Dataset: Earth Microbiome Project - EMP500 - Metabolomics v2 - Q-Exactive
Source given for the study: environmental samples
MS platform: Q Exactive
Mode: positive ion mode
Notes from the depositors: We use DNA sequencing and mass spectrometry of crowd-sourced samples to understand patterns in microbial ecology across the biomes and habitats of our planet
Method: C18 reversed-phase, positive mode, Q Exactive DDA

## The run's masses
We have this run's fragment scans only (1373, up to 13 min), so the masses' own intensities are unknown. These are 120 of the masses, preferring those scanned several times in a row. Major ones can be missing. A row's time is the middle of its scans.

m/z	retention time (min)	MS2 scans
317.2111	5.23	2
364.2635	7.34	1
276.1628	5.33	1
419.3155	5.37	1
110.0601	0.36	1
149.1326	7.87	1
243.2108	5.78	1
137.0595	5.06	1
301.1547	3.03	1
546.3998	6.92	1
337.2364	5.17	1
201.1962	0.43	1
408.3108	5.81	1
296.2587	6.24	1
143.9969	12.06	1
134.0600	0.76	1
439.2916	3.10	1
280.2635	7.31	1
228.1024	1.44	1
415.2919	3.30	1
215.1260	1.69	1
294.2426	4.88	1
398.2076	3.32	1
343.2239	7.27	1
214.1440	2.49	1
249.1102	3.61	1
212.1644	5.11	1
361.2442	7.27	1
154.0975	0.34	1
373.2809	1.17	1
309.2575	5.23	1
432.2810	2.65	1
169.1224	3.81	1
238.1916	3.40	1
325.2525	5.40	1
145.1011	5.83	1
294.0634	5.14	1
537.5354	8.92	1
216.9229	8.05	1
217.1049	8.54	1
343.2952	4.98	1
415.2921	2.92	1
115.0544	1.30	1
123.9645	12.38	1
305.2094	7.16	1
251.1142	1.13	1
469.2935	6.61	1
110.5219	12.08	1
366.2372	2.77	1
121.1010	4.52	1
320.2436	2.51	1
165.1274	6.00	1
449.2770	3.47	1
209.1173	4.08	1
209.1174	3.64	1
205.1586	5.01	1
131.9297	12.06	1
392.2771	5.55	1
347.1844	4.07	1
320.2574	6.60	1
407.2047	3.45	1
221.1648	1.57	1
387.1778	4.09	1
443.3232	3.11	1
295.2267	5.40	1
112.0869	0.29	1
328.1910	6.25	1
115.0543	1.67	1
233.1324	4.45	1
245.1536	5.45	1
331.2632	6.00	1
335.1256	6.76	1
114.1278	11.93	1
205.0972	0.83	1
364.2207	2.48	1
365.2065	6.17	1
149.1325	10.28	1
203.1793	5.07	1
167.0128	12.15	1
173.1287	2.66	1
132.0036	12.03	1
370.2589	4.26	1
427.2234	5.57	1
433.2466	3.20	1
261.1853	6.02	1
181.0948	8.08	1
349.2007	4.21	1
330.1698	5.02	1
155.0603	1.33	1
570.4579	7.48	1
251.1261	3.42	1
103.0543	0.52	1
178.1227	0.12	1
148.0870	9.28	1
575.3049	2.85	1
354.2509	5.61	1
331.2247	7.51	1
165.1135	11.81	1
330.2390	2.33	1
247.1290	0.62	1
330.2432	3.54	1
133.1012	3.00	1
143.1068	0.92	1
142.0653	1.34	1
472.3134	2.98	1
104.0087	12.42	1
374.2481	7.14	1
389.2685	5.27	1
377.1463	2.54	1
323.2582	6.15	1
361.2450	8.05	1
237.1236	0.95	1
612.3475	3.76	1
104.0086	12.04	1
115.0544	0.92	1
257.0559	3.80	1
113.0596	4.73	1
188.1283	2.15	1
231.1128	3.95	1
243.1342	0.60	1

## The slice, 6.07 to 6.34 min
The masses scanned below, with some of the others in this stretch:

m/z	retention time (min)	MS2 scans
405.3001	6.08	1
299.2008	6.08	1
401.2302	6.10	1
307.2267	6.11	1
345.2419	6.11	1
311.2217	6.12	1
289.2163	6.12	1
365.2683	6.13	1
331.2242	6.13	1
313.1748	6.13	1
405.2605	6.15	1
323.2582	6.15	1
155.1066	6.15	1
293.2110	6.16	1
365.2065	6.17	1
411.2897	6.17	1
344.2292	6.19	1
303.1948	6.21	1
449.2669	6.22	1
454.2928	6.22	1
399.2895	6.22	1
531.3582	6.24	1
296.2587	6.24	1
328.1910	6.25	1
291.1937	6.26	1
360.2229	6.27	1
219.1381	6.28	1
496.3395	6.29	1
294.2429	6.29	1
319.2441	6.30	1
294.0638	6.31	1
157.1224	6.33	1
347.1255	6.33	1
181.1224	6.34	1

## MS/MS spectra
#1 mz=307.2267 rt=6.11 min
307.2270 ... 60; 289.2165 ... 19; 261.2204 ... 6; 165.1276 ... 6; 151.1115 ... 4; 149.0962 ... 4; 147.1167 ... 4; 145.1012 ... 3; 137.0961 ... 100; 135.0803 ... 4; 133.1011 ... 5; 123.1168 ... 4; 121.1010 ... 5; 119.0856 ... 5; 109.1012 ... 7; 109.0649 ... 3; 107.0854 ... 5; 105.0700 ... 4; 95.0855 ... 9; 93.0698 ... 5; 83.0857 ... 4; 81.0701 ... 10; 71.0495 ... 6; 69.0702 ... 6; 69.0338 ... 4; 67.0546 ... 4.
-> Composition C19H31O3+; not identified further.
Peaks: m/z 67.0546 C5H7+ | m/z 69.0338 C4H5O+ | m/z 69.0702 C5H9+ | m/z 71.0495 C4H7O+ | m/z 81.0701 C6H9+ | m/z 93.0698 C7H9+ | m/z 95.0855 C7H11+ | m/z 107.0854 C8H11+ | m/z 109.1012 C8H13+ | m/z 119.0856 C9H11+ | m/z 121.1010 C9H13+ | m/z 133.1011 C10H13+ | m/z 137.0961 C9H13O+ | m/z 149.0962 C10H13O+ | m/z 165.1276 C11H17O+ | m/z 261.2204 C18H29O+ (loss of CH2O2) | m/z 289.2165 C19H29O2+ (loss of H2O) | m/z 307.2270 C19H31O3+ precursor

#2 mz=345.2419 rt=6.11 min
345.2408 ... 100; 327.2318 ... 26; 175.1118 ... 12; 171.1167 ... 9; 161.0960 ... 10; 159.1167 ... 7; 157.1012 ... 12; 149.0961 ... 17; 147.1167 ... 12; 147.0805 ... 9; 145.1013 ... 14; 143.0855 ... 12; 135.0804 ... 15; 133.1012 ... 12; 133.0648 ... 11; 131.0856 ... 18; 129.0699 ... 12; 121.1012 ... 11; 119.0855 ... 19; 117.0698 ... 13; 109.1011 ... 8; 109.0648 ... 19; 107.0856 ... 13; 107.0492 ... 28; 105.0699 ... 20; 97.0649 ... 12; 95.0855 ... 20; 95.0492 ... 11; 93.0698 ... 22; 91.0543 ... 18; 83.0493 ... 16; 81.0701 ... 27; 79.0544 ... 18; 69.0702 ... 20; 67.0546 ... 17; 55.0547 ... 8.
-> Composition C22H33O3+; not identified further.
Peaks: m/z 55.0547 C4H7+ | m/z 67.0546 C5H7+ | m/z 69.0702 C5H9+ | m/z 79.0544 C6H7+ | m/z 81.0701 C6H9+ | m/z 83.0493 C5H7O+ | m/z 91.0543 C7H7+ | m/z 93.0698 C7H9+ | m/z 95.0492 C6H7O+ | m/z 95.0855 C7H11+ | m/z 97.0649 C6H9O+ | m/z 105.0699 C8H9+ | m/z 107.0492 C7H7O+ | m/z 107.0856 C8H11+ | m/z 109.0648 C7H9O+ | m/z 109.1011 C8H13+ | m/z 117.0698 C9H9+ | m/z 119.0855 C9H11+ | m/z 121.1012 C9H13+ | m/z 129.0699 C10H9+ | m/z 131.0856 C10H11+ | m/z 133.0648 C9H9O+ | m/z 133.1012 C10H13+ | m/z 135.0804 C9H11O+ | m/z 143.0855 C11H11+ | m/z 145.1013 C11H13+ | m/z 147.0805 C10H11O+ | m/z 147.1167 C11H15+ | m/z 149.0961 C10H13O+ | m/z 157.1012 C12H13+ | m/z 159.1167 C12H15+ | m/z 161.0960 C11H13O+ | m/z 171.1167 C13H15+ | m/z 175.1118 C12H15O+ | m/z 327.2318 C22H31O2+ (loss of H2O) | m/z 345.2408 C22H33O3+ precursor
Candidates, with the chance of each: CCC1CC2C3CCC4=CC(=O)CCC4C3CCC2(C)C1C(=O)CO as [M+H]+, p=0.04 | O=C(O)CCCCCCC1C(=O)C=CC1C=CC(O)CC1CCCCC1 as [M+H-H2O]+, p=0.03 | none of these, p=0.93

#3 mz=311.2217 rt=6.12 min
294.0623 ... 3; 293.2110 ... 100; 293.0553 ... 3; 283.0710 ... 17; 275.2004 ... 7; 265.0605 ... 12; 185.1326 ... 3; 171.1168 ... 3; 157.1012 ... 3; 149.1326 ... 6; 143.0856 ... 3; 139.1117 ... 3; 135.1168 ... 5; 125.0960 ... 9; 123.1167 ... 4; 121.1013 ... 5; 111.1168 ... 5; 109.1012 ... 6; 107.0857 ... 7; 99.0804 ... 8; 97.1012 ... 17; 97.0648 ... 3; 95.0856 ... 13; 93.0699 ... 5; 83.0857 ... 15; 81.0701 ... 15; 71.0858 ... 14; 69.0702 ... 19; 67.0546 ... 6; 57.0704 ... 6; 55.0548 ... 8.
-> Composition C18H31O4+; not identified further.
Peaks: m/z 55.0548 C4H7+ | m/z 57.0704 C4H9+ | m/z 67.0546 C5H7+ | m/z 69.0702 C5H9+ | m/z 71.0858 C5H11+ | m/z 81.0701 C6H9+ | m/z 83.0857 C6H11+ | m/z 93.0699 C7H9+ | m/z 95.0856 C7H11+ | m/z 97.1012 C7H13+ | m/z 99.0804 C6H11O+ | m/z 107.0857 C8H11+ | m/z 109.1012 C8H13+ | m/z 111.1168 C8H15+ | m/z 121.1013 C9H13+ | m/z 123.1167 C9H15+ | m/z 125.0960 C8H13O+ | m/z 135.1168 C10H15+ | m/z 149.1326 C11H17+ | m/z 275.2004 C18H27O2+ (loss of 2 H2O) | m/z 293.2110 C18H29O3+ (loss of H2O)
Candidates for C18H30O4 [M+H]+, with the chance of each: bis[(E)-but-2-enyl] decanedioate, CC=CCOC(=O)CCCCCCCCC(=O)OCC=CC, p=0.06 | bis(prop-2-enyl) dodecanedioate, C=CCOC(=O)CCCCCCCCCCC(=O)OCC=C, p=0.04 | none of these, p=0.90

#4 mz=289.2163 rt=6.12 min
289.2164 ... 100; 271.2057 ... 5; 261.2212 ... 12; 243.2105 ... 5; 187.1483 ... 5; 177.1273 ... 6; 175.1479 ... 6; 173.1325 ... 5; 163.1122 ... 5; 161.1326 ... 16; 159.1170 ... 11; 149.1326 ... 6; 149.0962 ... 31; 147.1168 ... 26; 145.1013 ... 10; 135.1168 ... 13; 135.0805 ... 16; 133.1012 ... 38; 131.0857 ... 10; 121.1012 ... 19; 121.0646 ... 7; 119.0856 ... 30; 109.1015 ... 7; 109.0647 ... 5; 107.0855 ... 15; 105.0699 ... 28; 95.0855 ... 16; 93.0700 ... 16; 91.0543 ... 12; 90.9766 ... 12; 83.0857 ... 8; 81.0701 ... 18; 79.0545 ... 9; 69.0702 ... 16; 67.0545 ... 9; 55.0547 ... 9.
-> Composition C19H29O2+; not identified further.
Peaks: m/z 55.0547 C4H7+ | m/z 67.0545 C5H7+ | m/z 69.0702 C5H9+ | m/z 79.0545 C6H7+ | m/z 81.0701 C6H9+ | m/z 83.0857 C6H11+ | m/z 91.0543 C7H7+ | m/z 93.0700 C7H9+ | m/z 95.0855 C7H11+ | m/z 105.0699 C8H9+ | m/z 107.0855 C8H11+ | m/z 109.0647 C7H9O+ | m/z 109.1015 C8H13+ | m/z 119.0856 C9H11+ | m/z 121.0646 C8H9O+ | m/z 121.1012 C9H13+ | m/z 131.0857 C10H11+ | m/z 133.1012 C10H13+ | m/z 135.0805 C9H11O+ | m/z 135.1168 C10H15+ | m/z 145.1013 C11H13+ | m/z 147.1168 C11H15+ | m/z 149.0962 C10H13O+ | m/z 149.1326 C11H17+ | m/z 159.1170 C12H15+ | m/z 161.1326 C12H17+ | m/z 163.1122 C11H15O+ | m/z 173.1325 C13H17+ | m/z 175.1479 C13H19+ | m/z 177.1273 C12H17O+ | m/z 187.1483 C14H19+ | m/z 243.2105 C18H27+ (loss of CH2O2) | m/z 261.2212 C18H29O+ (loss of CO) | m/z 271.2057 C19H27O+ (loss of H2O) | m/z 289.2164 C19H29O2+ precursor

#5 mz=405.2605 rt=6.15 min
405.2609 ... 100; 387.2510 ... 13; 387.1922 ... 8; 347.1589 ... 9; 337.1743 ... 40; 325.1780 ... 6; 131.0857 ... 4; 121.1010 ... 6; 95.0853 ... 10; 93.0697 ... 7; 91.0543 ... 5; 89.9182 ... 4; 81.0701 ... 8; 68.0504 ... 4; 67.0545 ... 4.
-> Ion C22H38NaO5+, likely [M+Na]+ of C22H38O5; structure open. A better scan would help confirm this.
Peaks: m/z 67.0545 C5H7+ | m/z 81.0701 C6H9+ | m/z 91.0543 C7H7+ | m/z 93.0697 C7H9+ | m/z 95.0853 C7H11+ | m/z 121.1010 C9H13+ | m/z 131.0857 C10H11+ | m/z 387.2510 C22H36NaO4+ (loss of H2O) | m/z 405.2609 C22H38NaO5+ precursor

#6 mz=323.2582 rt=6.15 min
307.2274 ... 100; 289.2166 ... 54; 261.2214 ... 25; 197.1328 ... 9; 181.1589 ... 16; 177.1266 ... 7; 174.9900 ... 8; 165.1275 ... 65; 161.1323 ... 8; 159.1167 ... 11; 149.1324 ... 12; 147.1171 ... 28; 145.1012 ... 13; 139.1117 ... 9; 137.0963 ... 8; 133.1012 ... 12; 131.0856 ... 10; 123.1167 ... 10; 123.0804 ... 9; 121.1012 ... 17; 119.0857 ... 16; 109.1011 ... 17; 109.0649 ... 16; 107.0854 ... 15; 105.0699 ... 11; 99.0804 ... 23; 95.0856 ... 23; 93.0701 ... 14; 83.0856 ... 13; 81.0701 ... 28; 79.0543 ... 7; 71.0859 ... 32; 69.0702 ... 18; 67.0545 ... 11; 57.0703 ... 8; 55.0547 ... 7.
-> Composition C20H35O3+; not identified further.
Peaks: m/z 55.0547 C4H7+ | m/z 57.0703 C4H9+ | m/z 67.0545 C5H7+ | m/z 69.0702 C5H9+ | m/z 71.0859 C5H11+ | m/z 79.0543 C6H7+ | m/z 81.0701 C6H9+ | m/z 83.0856 C6H11+ | m/z 93.0701 C7H9+ | m/z 95.0856 C7H11+ | m/z 99.0804 C6H11O+ | m/z 105.0699 C8H9+ | m/z 107.0854 C8H11+ | m/z 109.0649 C7H9O+ | m/z 109.1011 C8H13+ | m/z 119.0857 C9H11+ | m/z 121.1012 C9H13+ | m/z 123.0804 C8H11O+ | m/z 123.1167 C9H15+ | m/z 131.0856 C10H11+ | m/z 133.1012 C10H13+ | m/z 137.0963 C9H13O+ | m/z 139.1117 C9H15O+ | m/z 145.1012 C11H13+ | m/z 147.1171 C11H15+ | m/z 149.1324 C11H17+ | m/z 159.1167 C12H15+ | m/z 161.1323 C12H17+ | m/z 165.1275 C11H17O+ | m/z 177.1266 C12H17O+ | m/z 181.1589 C12H21O+ | m/z 261.2214 C18H29O+ (loss of C2H6O2) | m/z 289.2166 C19H29O2+ | m/z 307.2274 C19H31O3+ (loss of CH4)

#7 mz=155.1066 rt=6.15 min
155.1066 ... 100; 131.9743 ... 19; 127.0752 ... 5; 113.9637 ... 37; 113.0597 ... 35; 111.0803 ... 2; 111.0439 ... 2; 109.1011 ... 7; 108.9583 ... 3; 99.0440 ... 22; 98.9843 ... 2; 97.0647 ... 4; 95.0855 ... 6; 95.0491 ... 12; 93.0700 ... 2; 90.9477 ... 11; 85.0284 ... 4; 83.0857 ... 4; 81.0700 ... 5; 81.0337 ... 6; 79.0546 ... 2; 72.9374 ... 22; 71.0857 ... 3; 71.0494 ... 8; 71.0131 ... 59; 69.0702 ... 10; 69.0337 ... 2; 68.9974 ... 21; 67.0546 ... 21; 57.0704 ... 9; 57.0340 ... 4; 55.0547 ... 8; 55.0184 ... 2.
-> Ion C9H15O2+, likely [M+H]+ of C9H14O2; structure open.
Peaks: m/z 55.0547 C4H7+ | m/z 57.0340 C3H5O+ (loss of C6H10O) | m/z 57.0704 C4H9+ (loss of C5H6O2) | m/z 67.0546 C5H7+ (loss of C4H8O2) | m/z 68.9974 C3HO2+ (loss of C6H14) | m/z 69.0702 C5H9+ (loss of C4H6O2) | m/z 71.0131 C3H3O2+ (loss of C6H12) | m/z 71.0494 C4H7O+ (loss of C5H8O) | m/z 71.0857 C5H11+ (loss of C4H4O2) | m/z 81.0337 C5H5O+ (loss of C4H10O) | m/z 81.0700 C6H9+ (loss of C3H6O2) | m/z 83.0857 C6H11+ (loss of C3H4O2) | m/z 85.0284 C4H5O2+ (loss of C5H10) | m/z 95.0491 C6H7O+ (loss of C3H8O) | m/z 95.0855 C7H11+ (loss of C2H4O2) | m/z 97.0647 C6H9O+ (loss of C3H6O) | m/z 99.0440 C5H7O2+ (loss of C4H8) | m/z 109.1011 C8H13+ (loss of CH2O2) | m/z 113.0597 C6H9O2+ (loss of C3H6) | m/z 127.0752 C7H11O2+ (loss of C2H4) | m/z 155.1066 C9H15O2+ precursor

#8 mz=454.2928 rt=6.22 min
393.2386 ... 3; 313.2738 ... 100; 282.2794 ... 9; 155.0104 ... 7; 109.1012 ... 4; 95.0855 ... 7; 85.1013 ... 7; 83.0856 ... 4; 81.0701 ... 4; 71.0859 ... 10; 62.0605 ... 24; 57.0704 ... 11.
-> Lipid: LPE 16:0 (C21H44NO7P, [M+H]+).
Peaks: m/z 57.0704 C4H9+ | m/z 62.0605 C2H8NO+ | m/z 71.0859 C5H11+ | m/z 83.0856 C6H11+ | m/z 85.1013 C6H13+ | m/z 95.0855 C7H11+ | m/z 155.0104 C3H8O5P+ | m/z 282.2794 C18H36NO+ | m/z 313.2738 C19H37O3+

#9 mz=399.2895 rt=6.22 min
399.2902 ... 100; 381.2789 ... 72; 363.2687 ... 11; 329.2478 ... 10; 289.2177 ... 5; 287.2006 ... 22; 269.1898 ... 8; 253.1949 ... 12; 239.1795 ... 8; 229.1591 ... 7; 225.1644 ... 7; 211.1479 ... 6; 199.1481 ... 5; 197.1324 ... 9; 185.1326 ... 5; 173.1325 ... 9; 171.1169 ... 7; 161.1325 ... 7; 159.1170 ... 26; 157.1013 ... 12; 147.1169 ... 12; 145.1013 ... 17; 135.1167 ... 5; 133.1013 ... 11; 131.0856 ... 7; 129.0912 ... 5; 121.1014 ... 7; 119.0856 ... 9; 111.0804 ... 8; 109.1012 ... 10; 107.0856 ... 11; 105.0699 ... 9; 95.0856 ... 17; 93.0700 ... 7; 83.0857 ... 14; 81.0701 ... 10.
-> Composition C26H39O3+; not identified further.
Peaks: m/z 81.0701 C6H9+ | m/z 83.0857 C6H11+ | m/z 93.0700 C7H9+ | m/z 95.0856 C7H11+ | m/z 105.0699 C8H9+ | m/z 107.0856 C8H11+ | m/z 109.1012 C8H13+ | m/z 111.0804 C7H11O+ | m/z 119.0856 C9H11+ | m/z 121.1014 C9H13+ | m/z 129.0912 C7H13O2+ | m/z 131.0856 C10H11+ | m/z 133.1013 C10H13+ | m/z 135.1167 C10H15+ | m/z 145.1013 C11H13+ | m/z 147.1169 C11H15+ | m/z 157.1013 C12H13+ | m/z 159.1170 C12H15+ | m/z 161.1325 C12H17+ | m/z 171.1169 C13H15+ | m/z 173.1325 C13H17+ | m/z 185.1326 C14H17+ | m/z 197.1324 C15H17+ | m/z 199.1481 C15H19+ | m/z 211.1479 C16H19+ | m/z 225.1644 C17H21+ | m/z 229.1591 C16H21O+ | m/z 239.1795 C18H23+ | m/z 253.1949 C19H25+ | m/z 269.1898 C19H25O+ | m/z 287.2006 C19H27O2+ | m/z 329.2478 C22H33O2+ (loss of C4H6O) | m/z 363.2687 C26H35O+ (loss of 2 H2O) | m/z 381.2789 C26H37O2+ (loss of H2O) | m/z 399.2902 C26H39O3+ precursor
Candidates for C26H42O5 [M+H-2H2O]+, with the chance of each: CC=C1C(O)C2C(CC(O)C3(C)C(C(C)CCC(=O)O)CCC23)C2(C)CCC(O)CC12, p=0.10 | none of these, p=0.90

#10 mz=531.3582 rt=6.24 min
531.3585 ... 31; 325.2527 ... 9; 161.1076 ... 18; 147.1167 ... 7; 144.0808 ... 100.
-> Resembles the [M+H]+ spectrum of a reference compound (CC(CCC(=O)NCCc1c[nH]c2ccccc12)C1CCC2C3C(O)CC4CC(O)CCC4(C)C3CCC12C, m/z 535.3894); the precursor differs by -H4. (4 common, 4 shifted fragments) That gives C34H46N2O3 ([M+H]+). The scaffold is a hypothesis.
Peaks: m/z 144.0808 C10H10N+ | m/z 147.1167 C11H15+ | m/z 161.1076 C10H13N2+ | m/z 531.3585 C34H47N2O3+ precursor

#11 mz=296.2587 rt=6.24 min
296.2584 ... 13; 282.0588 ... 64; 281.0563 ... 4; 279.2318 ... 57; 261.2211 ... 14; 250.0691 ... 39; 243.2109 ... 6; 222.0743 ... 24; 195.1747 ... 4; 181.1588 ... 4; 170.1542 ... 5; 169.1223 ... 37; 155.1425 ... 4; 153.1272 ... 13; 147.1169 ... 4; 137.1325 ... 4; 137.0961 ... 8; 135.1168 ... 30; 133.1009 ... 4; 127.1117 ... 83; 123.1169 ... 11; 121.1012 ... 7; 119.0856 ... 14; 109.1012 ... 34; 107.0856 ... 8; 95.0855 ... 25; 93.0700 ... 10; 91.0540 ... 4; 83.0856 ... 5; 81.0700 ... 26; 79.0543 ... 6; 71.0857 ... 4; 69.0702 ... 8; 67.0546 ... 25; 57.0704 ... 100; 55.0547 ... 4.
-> Composition C18H34NO2+; not identified further.
Peaks: m/z 55.0547 C4H7+ | m/z 57.0704 C4H9+ | m/z 67.0546 C5H7+ | m/z 69.0702 C5H9+ | m/z 79.0543 C6H7+ | m/z 81.0700 C6H9+ | m/z 83.0856 C6H11+ | m/z 91.0540 C7H7+ | m/z 93.0700 C7H9+ | m/z 95.0855 C7H11+ | m/z 107.0856 C8H11+ | m/z 109.1012 C8H13+ | m/z 119.0856 C9H11+ | m/z 121.1012 C9H13+ | m/z 123.1169 C9H15+ | m/z 127.1117 C8H15O+ | m/z 135.1168 C10H15+ | m/z 137.0961 C9H13O+ | m/z 137.1325 C10H17+ | m/z 153.1272 C10H17O+ | m/z 155.1425 C10H19O+ | m/z 169.1223 C10H17O2+ | m/z 170.1542 C10H20NO+ | m/z 181.1588 C12H21O+ | m/z 195.1747 C13H23O+ | m/z 243.2109 C18H27+ (loss of 2 H2O + NH3) | m/z 261.2211 C18H29O+ (loss of H2O + NH3) | m/z 279.2318 C18H31O2+ (loss of NH3) | m/z 296.2584 C18H34NO2+ precursor

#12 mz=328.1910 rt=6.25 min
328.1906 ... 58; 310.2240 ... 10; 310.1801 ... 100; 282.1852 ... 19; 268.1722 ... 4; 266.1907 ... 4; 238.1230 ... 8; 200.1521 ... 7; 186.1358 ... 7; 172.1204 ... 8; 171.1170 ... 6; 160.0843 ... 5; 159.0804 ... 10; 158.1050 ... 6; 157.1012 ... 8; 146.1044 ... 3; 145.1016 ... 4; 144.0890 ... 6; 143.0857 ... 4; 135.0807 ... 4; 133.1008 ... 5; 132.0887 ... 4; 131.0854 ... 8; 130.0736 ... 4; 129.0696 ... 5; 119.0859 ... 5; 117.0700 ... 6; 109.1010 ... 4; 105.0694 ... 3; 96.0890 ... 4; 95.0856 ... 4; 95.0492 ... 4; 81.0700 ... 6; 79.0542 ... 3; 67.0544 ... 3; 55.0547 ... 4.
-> Composition C20H26NO3+; not identified further.
Peaks: m/z 81.0700 C6H9+ | m/z 95.0856 C7H11+ | m/z 117.0700 C9H9+ | m/z 119.0859 C9H11+ | m/z 129.0696 C10H9+ | m/z 131.0854 C10H11+ | m/z 133.1008 C10H13+ | m/z 135.0807 C9H11O+ | m/z 145.1016 C11H13+ | m/z 157.1012 C12H13+ | m/z 159.0804 C11H11O+ | m/z 171.1170 C13H15+ | m/z 238.1230 C16H16NO+ (loss of C4H10O2) | m/z 282.1852 C19H24NO+ (loss of CH2O2) | m/z 310.1801 C20H24NO2+ (loss of H2O) | m/z 328.1906 C20H26NO3+ precursor

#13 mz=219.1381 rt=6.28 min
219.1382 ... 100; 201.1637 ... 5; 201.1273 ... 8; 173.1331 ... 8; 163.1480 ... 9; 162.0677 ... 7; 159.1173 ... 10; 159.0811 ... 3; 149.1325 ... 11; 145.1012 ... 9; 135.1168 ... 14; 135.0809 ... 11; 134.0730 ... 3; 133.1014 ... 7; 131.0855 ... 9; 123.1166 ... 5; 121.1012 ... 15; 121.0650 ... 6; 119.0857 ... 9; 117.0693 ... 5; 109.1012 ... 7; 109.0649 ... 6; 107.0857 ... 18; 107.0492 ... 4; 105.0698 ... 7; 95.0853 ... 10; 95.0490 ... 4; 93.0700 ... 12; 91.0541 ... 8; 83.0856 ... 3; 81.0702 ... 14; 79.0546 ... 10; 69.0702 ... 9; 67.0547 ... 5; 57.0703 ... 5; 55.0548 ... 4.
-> Composition C14H19O2+; not identified further.
Peaks: m/z 55.0548 C4H7+ | m/z 57.0703 C4H9+ | m/z 67.0547 C5H7+ | m/z 69.0702 C5H9+ | m/z 79.0546 C6H7+ | m/z 81.0702 C6H9+ | m/z 83.0856 C6H11+ | m/z 91.0541 C7H7+ | m/z 93.0700 C7H9+ | m/z 95.0490 C6H7O+ | m/z 95.0853 C7H11+ | m/z 105.0698 C8H9+ | m/z 107.0492 C7H7O+ | m/z 107.0857 C8H11+ | m/z 109.0649 C7H9O+ | m/z 109.1012 C8H13+ | m/z 117.0693 C9H9+ | m/z 119.0857 C9H11+ | m/z 121.0650 C8H9O+ (loss of C6H10O) | m/z 121.1012 C9H13+ (loss of C5H6O2) | m/z 123.1166 C9H15+ (loss of C5H4O2) | m/z 131.0855 C10H11+ (loss of C4H8O2) | m/z 133.1014 C10H13+ (loss of C4H6O2) | m/z 134.0730 C9H10O+• | m/z 135.0809 C9H11O+ (loss of C5H8O) | m/z 135.1168 C10H15+ (loss of C4H4O2) | m/z 145.1012 C11H13+ (loss of C3H6O2) | m/z 149.1325 C11H17+ (loss of C3H2O2) | m/z 159.0811 C11H11O+ (loss of C3H8O) | m/z 159.1173 C12H15+ (loss of C2H4O2) | m/z 162.0677 C10H10O2+• | m/z 163.1480 C12H19+ (loss of C2O2) | m/z 173.1331 C13H17+ (loss of CH2O2) | m/z 201.1273 C14H17O+ (loss of H2O) | m/z 219.1382 C14H19O2+ precursor

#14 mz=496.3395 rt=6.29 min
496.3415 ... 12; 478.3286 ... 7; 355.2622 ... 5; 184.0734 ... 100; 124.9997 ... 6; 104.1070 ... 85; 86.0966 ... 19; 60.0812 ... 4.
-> lysophosphatidylcholine; LPC 16:0; C24H50NO7P; [M+H]+. Branching and the place of the chain on the backbone are not determined.
Peaks: m/z 60.0812 C3H10N+ | m/z 86.0966 C5H12N+ | m/z 104.1070 C5H14NO+ | m/z 124.9997 C2H6O4P+ | m/z 184.0734 C5H15NO4P+ | m/z 355.2622 C17H40O5P+ | m/z 478.3286 C24H49NO6P+ (loss of H2O) | m/z 496.3415 C24H51NO7P+ precursor

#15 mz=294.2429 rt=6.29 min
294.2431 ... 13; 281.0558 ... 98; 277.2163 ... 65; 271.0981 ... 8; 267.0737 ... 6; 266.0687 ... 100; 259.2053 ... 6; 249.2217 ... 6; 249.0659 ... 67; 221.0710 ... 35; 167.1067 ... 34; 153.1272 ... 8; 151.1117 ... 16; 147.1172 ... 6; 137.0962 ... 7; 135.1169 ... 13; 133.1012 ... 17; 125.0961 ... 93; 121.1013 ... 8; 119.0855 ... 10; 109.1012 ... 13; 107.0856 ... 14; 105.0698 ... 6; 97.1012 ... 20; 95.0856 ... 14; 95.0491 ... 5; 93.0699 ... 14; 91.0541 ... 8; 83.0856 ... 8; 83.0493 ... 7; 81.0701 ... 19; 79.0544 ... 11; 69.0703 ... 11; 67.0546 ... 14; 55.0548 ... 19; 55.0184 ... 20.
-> Ion formula probably C18H32NO2+.
Peaks: m/z 55.0184 C3H3O+ | m/z 55.0548 C4H7+ | m/z 67.0546 C5H7+ | m/z 69.0703 C5H9+ | m/z 79.0544 C6H7+ | m/z 81.0701 C6H9+ | m/z 83.0493 C5H7O+ | m/z 83.0856 C6H11+ | m/z 91.0541 C7H7+ | m/z 93.0699 C7H9+ | m/z 95.0491 C6H7O+ | m/z 95.0856 C7H11+ | m/z 97.1012 C7H13+ | m/z 105.0698 C8H9+ | m/z 107.0856 C8H11+ | m/z 109.1012 C8H13+ | m/z 119.0855 C9H11+ | m/z 121.1013 C9H13+ | m/z 125.0961 C8H13O+ | m/z 133.1012 C10H13+ | m/z 135.1169 C10H15+ | m/z 137.0962 C9H13O+ | m/z 147.1172 C11H15+ | m/z 151.1117 C10H15O+ | m/z 153.1272 C10H17O+ | m/z 167.1067 C10H15O2+ | m/z 249.2217 C17H29O+ (loss of CH3NO) | m/z 259.2053 C18H27O+ (loss of H2O + NH3) | m/z 277.2163 C18H29O2+ (loss of NH3) | m/z 294.2431 C18H32NO2+ precursor

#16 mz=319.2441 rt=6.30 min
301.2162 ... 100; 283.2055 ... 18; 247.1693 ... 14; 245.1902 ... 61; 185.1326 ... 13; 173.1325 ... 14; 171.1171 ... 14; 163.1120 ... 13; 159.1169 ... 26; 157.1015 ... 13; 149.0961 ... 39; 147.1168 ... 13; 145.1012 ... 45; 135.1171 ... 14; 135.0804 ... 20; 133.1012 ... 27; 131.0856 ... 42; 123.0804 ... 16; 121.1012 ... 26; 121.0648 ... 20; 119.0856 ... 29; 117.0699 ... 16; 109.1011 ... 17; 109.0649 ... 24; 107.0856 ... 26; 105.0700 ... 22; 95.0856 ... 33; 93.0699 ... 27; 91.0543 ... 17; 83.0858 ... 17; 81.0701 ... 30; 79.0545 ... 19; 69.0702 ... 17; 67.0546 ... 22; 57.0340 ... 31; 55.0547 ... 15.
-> Small ions: 173.1325 C13H17+, 171.1171 C13H15+, 159.1169 C12H15+, 157.1015 C12H13+, 147.1168 C11H15+, 145.1012 C11H13+, 135.1171 C10H15+, 133.1012 C10H13+, 131.0856 C10H11+, 121.1012 C9H13+, 119.0856 C9H11+, 117.0699 C9H9+, 109.1011 C8H13+, 109.0649 C7H9O+, 107.0856 C8H11+, 105.0700 C8H9+, 95.0856 C7H11+, 93.0699 C7H9+, 91.0543 C7H7+, 83.0858 C6H11+, 81.0701 C6H9+, 79.0545 C6H7+, 69.0702 C5H9+, 67.0546 C5H7+, 57.0340 C3H5O+, 55.0547 C4H7+. Possible markers: 91.0543 (benzyl or tropylium).

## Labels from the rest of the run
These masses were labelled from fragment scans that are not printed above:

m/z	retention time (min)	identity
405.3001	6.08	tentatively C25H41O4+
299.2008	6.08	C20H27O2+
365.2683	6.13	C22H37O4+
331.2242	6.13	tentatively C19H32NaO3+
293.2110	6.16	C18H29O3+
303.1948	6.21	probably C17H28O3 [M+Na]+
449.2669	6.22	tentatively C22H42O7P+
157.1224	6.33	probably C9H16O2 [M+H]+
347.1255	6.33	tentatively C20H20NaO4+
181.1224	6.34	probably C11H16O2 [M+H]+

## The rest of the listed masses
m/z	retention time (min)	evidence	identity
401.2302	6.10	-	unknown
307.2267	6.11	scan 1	C19H31O3+
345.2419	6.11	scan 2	C22H33O3+
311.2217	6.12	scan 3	C18H31O4+
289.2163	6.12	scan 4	C19H29O2+
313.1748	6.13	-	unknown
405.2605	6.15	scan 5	probably C22H38O5 [M+Na]+
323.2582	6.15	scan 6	C20H35O3+
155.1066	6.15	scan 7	probably C9H14O2 [M+H]+
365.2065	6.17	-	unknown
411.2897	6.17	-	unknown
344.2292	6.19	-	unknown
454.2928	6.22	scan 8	LPE 16:0, C21H44NO7P [M+H]+
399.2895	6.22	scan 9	C26H39O3+
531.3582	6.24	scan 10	probably C34H46N2O3 [M+H]+
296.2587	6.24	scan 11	C18H34NO2+
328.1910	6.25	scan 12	C20H26NO3+
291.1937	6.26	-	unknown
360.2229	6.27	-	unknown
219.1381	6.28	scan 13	C14H19O2+
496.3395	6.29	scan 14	LPC 16:0, C24H50NO7P [M+H]+
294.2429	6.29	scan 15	tentatively C18H32NO2+
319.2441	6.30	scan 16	unknown
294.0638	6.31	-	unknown